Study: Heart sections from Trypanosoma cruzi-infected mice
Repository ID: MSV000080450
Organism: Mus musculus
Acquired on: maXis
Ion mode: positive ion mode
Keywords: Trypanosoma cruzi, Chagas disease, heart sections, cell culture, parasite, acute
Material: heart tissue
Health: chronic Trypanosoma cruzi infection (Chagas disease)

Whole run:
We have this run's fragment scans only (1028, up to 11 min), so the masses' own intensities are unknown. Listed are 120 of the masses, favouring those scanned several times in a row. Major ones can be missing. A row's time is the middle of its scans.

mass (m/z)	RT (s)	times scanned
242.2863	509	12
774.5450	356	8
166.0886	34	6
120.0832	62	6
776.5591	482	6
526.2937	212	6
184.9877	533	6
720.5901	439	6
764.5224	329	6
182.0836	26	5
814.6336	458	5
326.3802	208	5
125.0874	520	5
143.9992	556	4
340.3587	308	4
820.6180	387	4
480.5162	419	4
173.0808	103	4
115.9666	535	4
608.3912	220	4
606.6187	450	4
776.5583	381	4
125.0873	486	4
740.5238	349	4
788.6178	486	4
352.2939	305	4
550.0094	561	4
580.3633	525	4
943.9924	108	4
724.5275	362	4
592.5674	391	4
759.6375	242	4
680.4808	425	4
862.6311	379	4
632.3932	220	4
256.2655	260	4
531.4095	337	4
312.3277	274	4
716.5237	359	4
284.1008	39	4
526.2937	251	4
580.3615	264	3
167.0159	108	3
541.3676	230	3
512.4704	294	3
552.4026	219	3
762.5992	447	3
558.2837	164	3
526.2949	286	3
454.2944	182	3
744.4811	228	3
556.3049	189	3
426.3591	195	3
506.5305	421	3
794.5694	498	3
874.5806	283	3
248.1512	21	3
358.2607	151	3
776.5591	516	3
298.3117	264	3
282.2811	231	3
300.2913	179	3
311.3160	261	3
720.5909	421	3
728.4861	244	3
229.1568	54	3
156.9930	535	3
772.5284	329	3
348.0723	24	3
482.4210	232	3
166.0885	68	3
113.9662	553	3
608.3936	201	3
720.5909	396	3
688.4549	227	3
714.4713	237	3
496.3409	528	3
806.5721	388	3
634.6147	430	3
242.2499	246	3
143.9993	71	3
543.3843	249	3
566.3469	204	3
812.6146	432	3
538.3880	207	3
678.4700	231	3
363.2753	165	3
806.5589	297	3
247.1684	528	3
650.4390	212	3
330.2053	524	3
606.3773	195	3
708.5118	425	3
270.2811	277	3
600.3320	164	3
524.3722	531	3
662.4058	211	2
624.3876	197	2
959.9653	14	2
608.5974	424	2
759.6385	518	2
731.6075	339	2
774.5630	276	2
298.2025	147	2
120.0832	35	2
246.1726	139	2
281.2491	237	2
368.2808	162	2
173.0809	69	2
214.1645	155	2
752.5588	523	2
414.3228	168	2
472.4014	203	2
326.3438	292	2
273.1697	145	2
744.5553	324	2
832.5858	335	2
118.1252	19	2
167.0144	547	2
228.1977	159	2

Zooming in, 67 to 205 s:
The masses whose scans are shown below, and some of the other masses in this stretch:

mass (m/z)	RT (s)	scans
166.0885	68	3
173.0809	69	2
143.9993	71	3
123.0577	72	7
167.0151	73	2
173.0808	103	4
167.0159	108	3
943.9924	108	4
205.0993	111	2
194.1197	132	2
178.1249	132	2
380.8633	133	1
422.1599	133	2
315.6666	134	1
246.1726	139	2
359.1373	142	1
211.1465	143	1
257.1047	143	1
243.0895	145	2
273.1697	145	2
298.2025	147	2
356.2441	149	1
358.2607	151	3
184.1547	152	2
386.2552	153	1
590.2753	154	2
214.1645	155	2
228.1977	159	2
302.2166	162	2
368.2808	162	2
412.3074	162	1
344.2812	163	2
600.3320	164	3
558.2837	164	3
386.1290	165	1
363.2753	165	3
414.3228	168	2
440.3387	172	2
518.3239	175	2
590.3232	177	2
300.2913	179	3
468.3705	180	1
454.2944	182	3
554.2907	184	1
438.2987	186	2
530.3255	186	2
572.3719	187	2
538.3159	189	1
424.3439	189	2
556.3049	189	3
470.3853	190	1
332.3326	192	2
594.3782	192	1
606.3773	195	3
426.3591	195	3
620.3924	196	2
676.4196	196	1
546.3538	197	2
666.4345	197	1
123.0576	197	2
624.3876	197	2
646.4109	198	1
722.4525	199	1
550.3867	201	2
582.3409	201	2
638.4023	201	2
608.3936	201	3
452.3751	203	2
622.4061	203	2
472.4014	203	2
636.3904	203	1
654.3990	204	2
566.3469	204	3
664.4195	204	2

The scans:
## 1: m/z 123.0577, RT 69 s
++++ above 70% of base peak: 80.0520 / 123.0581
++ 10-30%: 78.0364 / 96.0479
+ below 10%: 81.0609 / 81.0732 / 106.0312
Mass differences fit HCN to 96.0479, HNCO to 80.0520, CH3NO to 78.0364.

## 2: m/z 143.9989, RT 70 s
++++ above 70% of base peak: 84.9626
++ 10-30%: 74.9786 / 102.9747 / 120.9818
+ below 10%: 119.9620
Reads as inorganic or metal-containing ion. Estimated probability 0.80.

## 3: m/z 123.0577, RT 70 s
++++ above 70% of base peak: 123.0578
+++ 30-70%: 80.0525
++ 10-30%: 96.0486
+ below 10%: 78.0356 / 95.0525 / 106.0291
Mass differences fit HNCO to 80.0525, CH3NO to 78.0356.

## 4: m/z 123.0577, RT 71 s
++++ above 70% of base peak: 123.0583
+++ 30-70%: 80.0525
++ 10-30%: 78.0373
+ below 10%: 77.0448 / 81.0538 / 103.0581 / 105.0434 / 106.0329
Mass differences fit HNCO to 80.0525, CH3NO to 78.0373.

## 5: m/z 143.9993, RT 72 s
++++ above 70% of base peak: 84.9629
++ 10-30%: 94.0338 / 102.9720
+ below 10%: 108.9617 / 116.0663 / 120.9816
Reads as inorganic or metal-containing ion. Estimated probability 0.80.

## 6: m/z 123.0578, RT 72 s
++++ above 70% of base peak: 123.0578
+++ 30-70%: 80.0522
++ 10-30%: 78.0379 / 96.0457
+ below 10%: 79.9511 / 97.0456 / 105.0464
Mass differences fit H2O to 105.0464, HNCO to 80.0522.

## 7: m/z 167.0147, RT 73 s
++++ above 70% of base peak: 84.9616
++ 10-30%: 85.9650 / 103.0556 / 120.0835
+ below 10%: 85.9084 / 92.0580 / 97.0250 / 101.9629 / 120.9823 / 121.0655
Reads as inorganic or metal-containing ion. A better scan would help confirm this. Estimated probability 0.70.

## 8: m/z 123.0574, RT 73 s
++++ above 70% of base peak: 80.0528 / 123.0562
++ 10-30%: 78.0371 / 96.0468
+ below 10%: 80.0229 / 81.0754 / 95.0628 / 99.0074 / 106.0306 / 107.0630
Mass differences fit HCN to 96.0468, CO to 95.0628, CH3NO to 78.0371.

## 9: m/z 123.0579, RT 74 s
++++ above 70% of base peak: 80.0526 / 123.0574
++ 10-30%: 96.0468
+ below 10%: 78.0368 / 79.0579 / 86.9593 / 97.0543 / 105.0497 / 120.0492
Mass differences fit HCN to 96.0468, HNCO to 80.0526.

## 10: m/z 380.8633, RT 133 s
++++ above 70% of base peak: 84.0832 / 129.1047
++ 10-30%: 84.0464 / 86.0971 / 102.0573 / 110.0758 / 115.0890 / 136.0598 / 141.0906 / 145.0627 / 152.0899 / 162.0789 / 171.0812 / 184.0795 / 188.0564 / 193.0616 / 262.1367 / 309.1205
Fragments with one fitting formula: 86.0971 C5H12N+.

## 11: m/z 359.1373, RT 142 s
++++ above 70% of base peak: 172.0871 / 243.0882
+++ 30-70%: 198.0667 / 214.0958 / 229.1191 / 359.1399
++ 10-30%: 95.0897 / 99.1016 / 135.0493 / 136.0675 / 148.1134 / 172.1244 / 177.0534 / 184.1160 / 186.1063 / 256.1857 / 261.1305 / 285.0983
Not annotated.

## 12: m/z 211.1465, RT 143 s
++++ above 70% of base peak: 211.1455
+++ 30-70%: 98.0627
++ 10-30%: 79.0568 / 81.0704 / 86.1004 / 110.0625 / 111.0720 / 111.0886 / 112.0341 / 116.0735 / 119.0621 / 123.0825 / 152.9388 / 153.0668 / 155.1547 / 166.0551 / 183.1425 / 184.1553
Fragments with one fitting formula: 155.1547 C9H19N2+, 81.0704 C6H9+.

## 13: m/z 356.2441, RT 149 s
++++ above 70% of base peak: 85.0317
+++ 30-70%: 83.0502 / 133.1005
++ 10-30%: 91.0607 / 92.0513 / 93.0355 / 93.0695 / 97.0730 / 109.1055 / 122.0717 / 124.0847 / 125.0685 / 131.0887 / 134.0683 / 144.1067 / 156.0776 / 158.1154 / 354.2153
Tentative composition C19H34NO5+. Some main peaks are unassigned, so the spectrum may be mixed.

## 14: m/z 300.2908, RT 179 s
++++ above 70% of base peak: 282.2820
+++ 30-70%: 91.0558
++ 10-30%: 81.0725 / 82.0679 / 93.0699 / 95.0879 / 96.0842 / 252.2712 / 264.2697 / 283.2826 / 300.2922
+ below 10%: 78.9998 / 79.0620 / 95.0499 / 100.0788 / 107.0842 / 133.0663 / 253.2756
Composition C18H38NO2+; not identified further. A better scan would help confirm this. Some main peaks are unassigned, so the spectrum may be mixed.

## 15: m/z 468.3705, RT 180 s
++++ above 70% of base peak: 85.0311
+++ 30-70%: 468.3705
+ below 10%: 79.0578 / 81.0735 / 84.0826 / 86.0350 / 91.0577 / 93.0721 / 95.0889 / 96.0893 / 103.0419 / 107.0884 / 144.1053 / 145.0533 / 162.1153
Tentative composition C27H50NO5+. A better scan would help confirm this. Some main peaks are unassigned, so the spectrum may be mixed.

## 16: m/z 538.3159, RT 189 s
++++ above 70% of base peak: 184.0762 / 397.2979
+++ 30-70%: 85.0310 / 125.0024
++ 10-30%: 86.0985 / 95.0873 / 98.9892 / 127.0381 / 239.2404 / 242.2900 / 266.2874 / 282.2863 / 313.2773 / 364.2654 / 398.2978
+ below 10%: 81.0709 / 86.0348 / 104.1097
Tentative composition C25H49NO9P+. A better scan would help confirm this. Estimated probability 0.73.
Annotated peaks:
- 81.0709 C6H9+
- 127.0381 C6H7O3+
- 313.2773 C22H35N+•
- 397.2979 C23H41O5+

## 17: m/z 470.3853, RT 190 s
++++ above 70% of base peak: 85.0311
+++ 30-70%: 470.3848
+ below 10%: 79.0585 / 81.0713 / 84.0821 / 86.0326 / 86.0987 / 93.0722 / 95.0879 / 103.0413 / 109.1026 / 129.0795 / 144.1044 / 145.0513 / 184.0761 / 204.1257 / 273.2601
Composition C27H52NO5+; not identified further. This ion alone may not settle the call. Some main peaks are unassigned, so the spectrum may be mixed.

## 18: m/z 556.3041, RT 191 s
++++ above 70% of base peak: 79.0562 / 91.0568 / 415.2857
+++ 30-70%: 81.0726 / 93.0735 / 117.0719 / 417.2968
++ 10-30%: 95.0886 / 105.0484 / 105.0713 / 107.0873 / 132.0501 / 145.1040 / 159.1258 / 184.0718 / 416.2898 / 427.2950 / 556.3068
Composition C28H47NO8P+; not identified further. A better scan would help confirm this. Some main peaks are unassigned, so the spectrum may be mixed.

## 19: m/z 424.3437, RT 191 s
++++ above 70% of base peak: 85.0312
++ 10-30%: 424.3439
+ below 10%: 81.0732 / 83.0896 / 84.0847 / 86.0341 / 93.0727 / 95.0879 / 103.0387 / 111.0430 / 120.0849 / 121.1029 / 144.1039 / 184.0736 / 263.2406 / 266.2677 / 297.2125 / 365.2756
Tentative composition C25H46NO4+. A better scan would help confirm this. Some main peaks are unassigned, so the spectrum may be mixed.

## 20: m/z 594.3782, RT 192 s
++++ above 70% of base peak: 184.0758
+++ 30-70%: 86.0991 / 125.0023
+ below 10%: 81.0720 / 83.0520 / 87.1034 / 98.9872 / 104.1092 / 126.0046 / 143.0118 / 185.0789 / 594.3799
Likely the lipid PC 21:1;O (C29H57NO9P, [M]+). Estimated probability 0.84.

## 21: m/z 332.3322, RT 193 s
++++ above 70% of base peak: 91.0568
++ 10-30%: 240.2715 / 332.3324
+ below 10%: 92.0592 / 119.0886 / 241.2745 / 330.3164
Composition C23H42N+; not identified further. A better scan would help confirm this. Some main peaks are unassigned, so the spectrum may be mixed.

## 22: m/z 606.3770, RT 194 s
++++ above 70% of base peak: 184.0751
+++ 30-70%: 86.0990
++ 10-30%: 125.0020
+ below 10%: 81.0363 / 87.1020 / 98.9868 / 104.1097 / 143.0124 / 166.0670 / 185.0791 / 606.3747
Tentatively the lipid PC 22:2;O (C30H56NO9P, [M+H]+). Estimated probability 0.56.

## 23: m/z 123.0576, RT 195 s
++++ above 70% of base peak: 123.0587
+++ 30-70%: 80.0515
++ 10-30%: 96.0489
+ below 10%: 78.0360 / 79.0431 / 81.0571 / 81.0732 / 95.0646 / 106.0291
Mass differences fit HNCO to 80.0515, CH3NO to 78.0360.

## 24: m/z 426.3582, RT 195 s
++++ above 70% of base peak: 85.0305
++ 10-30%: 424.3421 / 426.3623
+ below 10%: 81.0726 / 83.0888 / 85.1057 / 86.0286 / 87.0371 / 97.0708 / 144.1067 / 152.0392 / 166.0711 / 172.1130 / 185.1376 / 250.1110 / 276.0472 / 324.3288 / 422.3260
Composition C25H48NO4+; not identified further. Some main peaks are unassigned, so the spectrum may be mixed.

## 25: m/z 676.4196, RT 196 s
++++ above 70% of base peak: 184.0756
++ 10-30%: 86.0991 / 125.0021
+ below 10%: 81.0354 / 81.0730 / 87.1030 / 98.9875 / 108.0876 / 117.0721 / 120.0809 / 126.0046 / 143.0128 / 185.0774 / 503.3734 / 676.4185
Tentatively the lipid PC 26:3;O2 (C34H62NO10P, [M+H]+). Estimated probability 0.66.

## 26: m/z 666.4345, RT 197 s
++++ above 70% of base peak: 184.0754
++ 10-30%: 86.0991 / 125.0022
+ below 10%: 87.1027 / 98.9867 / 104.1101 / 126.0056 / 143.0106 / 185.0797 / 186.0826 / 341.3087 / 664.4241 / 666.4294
Tentatively the lipid PC 25:1;O2 (C33H64NO10P, [M+H]+). Estimated probability 0.69.

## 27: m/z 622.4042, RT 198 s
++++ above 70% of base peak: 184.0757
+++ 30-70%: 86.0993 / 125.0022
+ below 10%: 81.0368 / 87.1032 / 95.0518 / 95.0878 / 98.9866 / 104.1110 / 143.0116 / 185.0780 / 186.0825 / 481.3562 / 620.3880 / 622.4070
Likely the lipid PC 23:1;O (C31H60NO9P, [M+H]+). Estimated probability 0.70.

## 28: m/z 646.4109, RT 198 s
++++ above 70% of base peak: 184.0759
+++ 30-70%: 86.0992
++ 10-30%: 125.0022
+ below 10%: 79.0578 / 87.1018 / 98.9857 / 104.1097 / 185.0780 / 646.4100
Tentative composition C33H61NO9P+.

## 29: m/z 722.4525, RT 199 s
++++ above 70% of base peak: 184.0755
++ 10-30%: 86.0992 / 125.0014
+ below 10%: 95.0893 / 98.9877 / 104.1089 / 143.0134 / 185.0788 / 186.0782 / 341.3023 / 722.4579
Tentatively the lipid PC 28:3;O3 (C36H66NO11P, [M+H]+). The selected precursor is its M+2 isotope peak. Estimated probability 0.68.

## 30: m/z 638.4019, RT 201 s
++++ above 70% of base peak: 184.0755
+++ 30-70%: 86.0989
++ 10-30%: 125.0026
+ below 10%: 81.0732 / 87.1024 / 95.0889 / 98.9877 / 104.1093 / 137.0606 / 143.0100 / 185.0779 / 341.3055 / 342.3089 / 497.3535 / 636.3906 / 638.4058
Tentatively the lipid PC 23:1;O2 (C31H60NO10P, [M+H]+). Estimated probability 0.63.

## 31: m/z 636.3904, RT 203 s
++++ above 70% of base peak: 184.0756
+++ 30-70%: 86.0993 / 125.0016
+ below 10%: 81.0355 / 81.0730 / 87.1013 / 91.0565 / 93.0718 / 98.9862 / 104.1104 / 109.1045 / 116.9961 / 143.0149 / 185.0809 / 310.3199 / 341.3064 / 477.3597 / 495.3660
Tentative composition C31H59NO10P+.

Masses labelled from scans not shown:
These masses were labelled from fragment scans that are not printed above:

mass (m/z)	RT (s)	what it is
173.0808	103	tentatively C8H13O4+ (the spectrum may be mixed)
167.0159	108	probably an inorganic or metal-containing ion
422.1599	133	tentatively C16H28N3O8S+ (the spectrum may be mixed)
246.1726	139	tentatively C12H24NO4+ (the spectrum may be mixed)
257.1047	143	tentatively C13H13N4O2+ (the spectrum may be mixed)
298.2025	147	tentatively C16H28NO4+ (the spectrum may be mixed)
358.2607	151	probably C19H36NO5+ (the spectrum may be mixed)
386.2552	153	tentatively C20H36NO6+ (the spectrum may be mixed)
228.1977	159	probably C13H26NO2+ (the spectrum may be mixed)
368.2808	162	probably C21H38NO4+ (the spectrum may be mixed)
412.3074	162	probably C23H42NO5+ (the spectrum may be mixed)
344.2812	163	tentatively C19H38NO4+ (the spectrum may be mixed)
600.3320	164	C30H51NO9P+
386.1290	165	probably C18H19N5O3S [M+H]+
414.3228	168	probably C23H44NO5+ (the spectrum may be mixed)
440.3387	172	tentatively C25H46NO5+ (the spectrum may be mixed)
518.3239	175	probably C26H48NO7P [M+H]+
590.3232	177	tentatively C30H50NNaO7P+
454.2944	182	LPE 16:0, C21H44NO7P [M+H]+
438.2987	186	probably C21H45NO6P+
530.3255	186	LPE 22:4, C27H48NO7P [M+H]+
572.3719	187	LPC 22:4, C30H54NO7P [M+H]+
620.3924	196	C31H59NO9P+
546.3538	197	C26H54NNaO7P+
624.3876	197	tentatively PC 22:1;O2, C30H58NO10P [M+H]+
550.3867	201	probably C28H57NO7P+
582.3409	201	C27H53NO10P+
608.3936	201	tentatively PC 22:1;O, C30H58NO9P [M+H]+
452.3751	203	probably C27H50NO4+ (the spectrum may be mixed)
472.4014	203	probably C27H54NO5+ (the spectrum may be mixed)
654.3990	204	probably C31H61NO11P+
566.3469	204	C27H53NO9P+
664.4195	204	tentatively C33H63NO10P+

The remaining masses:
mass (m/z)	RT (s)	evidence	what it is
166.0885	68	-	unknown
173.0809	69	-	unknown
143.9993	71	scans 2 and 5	probably an inorganic or metal-containing ion
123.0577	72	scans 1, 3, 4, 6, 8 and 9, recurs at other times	unknown (perhaps background, or a peak's tail)
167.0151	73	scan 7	probably an inorganic or metal-containing ion
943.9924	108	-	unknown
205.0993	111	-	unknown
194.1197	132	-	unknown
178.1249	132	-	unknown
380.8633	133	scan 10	unknown
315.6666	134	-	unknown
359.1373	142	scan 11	unknown
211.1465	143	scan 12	unknown
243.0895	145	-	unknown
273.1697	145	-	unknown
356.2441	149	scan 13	tentatively C19H34NO5+ (the spectrum may be mixed)
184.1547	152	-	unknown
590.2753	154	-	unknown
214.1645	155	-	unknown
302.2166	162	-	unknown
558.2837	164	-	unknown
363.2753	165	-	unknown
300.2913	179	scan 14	probably C18H38NO2+ (the spectrum may be mixed)
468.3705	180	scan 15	tentatively C27H50NO5+ (the spectrum may be mixed)
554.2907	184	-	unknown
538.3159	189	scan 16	tentatively C25H49NO9P+
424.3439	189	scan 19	tentatively C25H46NO4+ (the spectrum may be mixed)
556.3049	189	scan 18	probably C28H47NO8P+ (the spectrum may be mixed)
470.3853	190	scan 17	probably C27H52NO5+ (the spectrum may be mixed)
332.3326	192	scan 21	probably C23H42N+ (the spectrum may be mixed)
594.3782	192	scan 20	likely PC 21:1;O, C29H57NO9P [M]+
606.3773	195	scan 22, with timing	tentatively PC 22:2;O, C30H56NO9P [M+H]+, though it may just be [M+H-H2O]+ of the molecule that gives 624.3876 (tentatively PC 22:1;O2)
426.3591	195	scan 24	probably C25H48NO4+ (the spectrum may be mixed)
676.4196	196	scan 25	tentatively PC 26:3;O2, C34H62NO10P [M+H]+
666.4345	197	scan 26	tentatively PC 25:1;O2, C33H64NO10P [M+H]+
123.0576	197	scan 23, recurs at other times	unknown (perhaps background, or a peak's tail)
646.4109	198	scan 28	tentatively C33H61NO9P+
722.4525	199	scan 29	perhaps an isotope peak of C36H67NO11P+
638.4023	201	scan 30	tentatively PC 23:1;O2, C31H60NO10P [M+H]+
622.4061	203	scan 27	likely PC 23:1;O, C31H60NO9P [M+H]+
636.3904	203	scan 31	tentatively C31H59NO10P+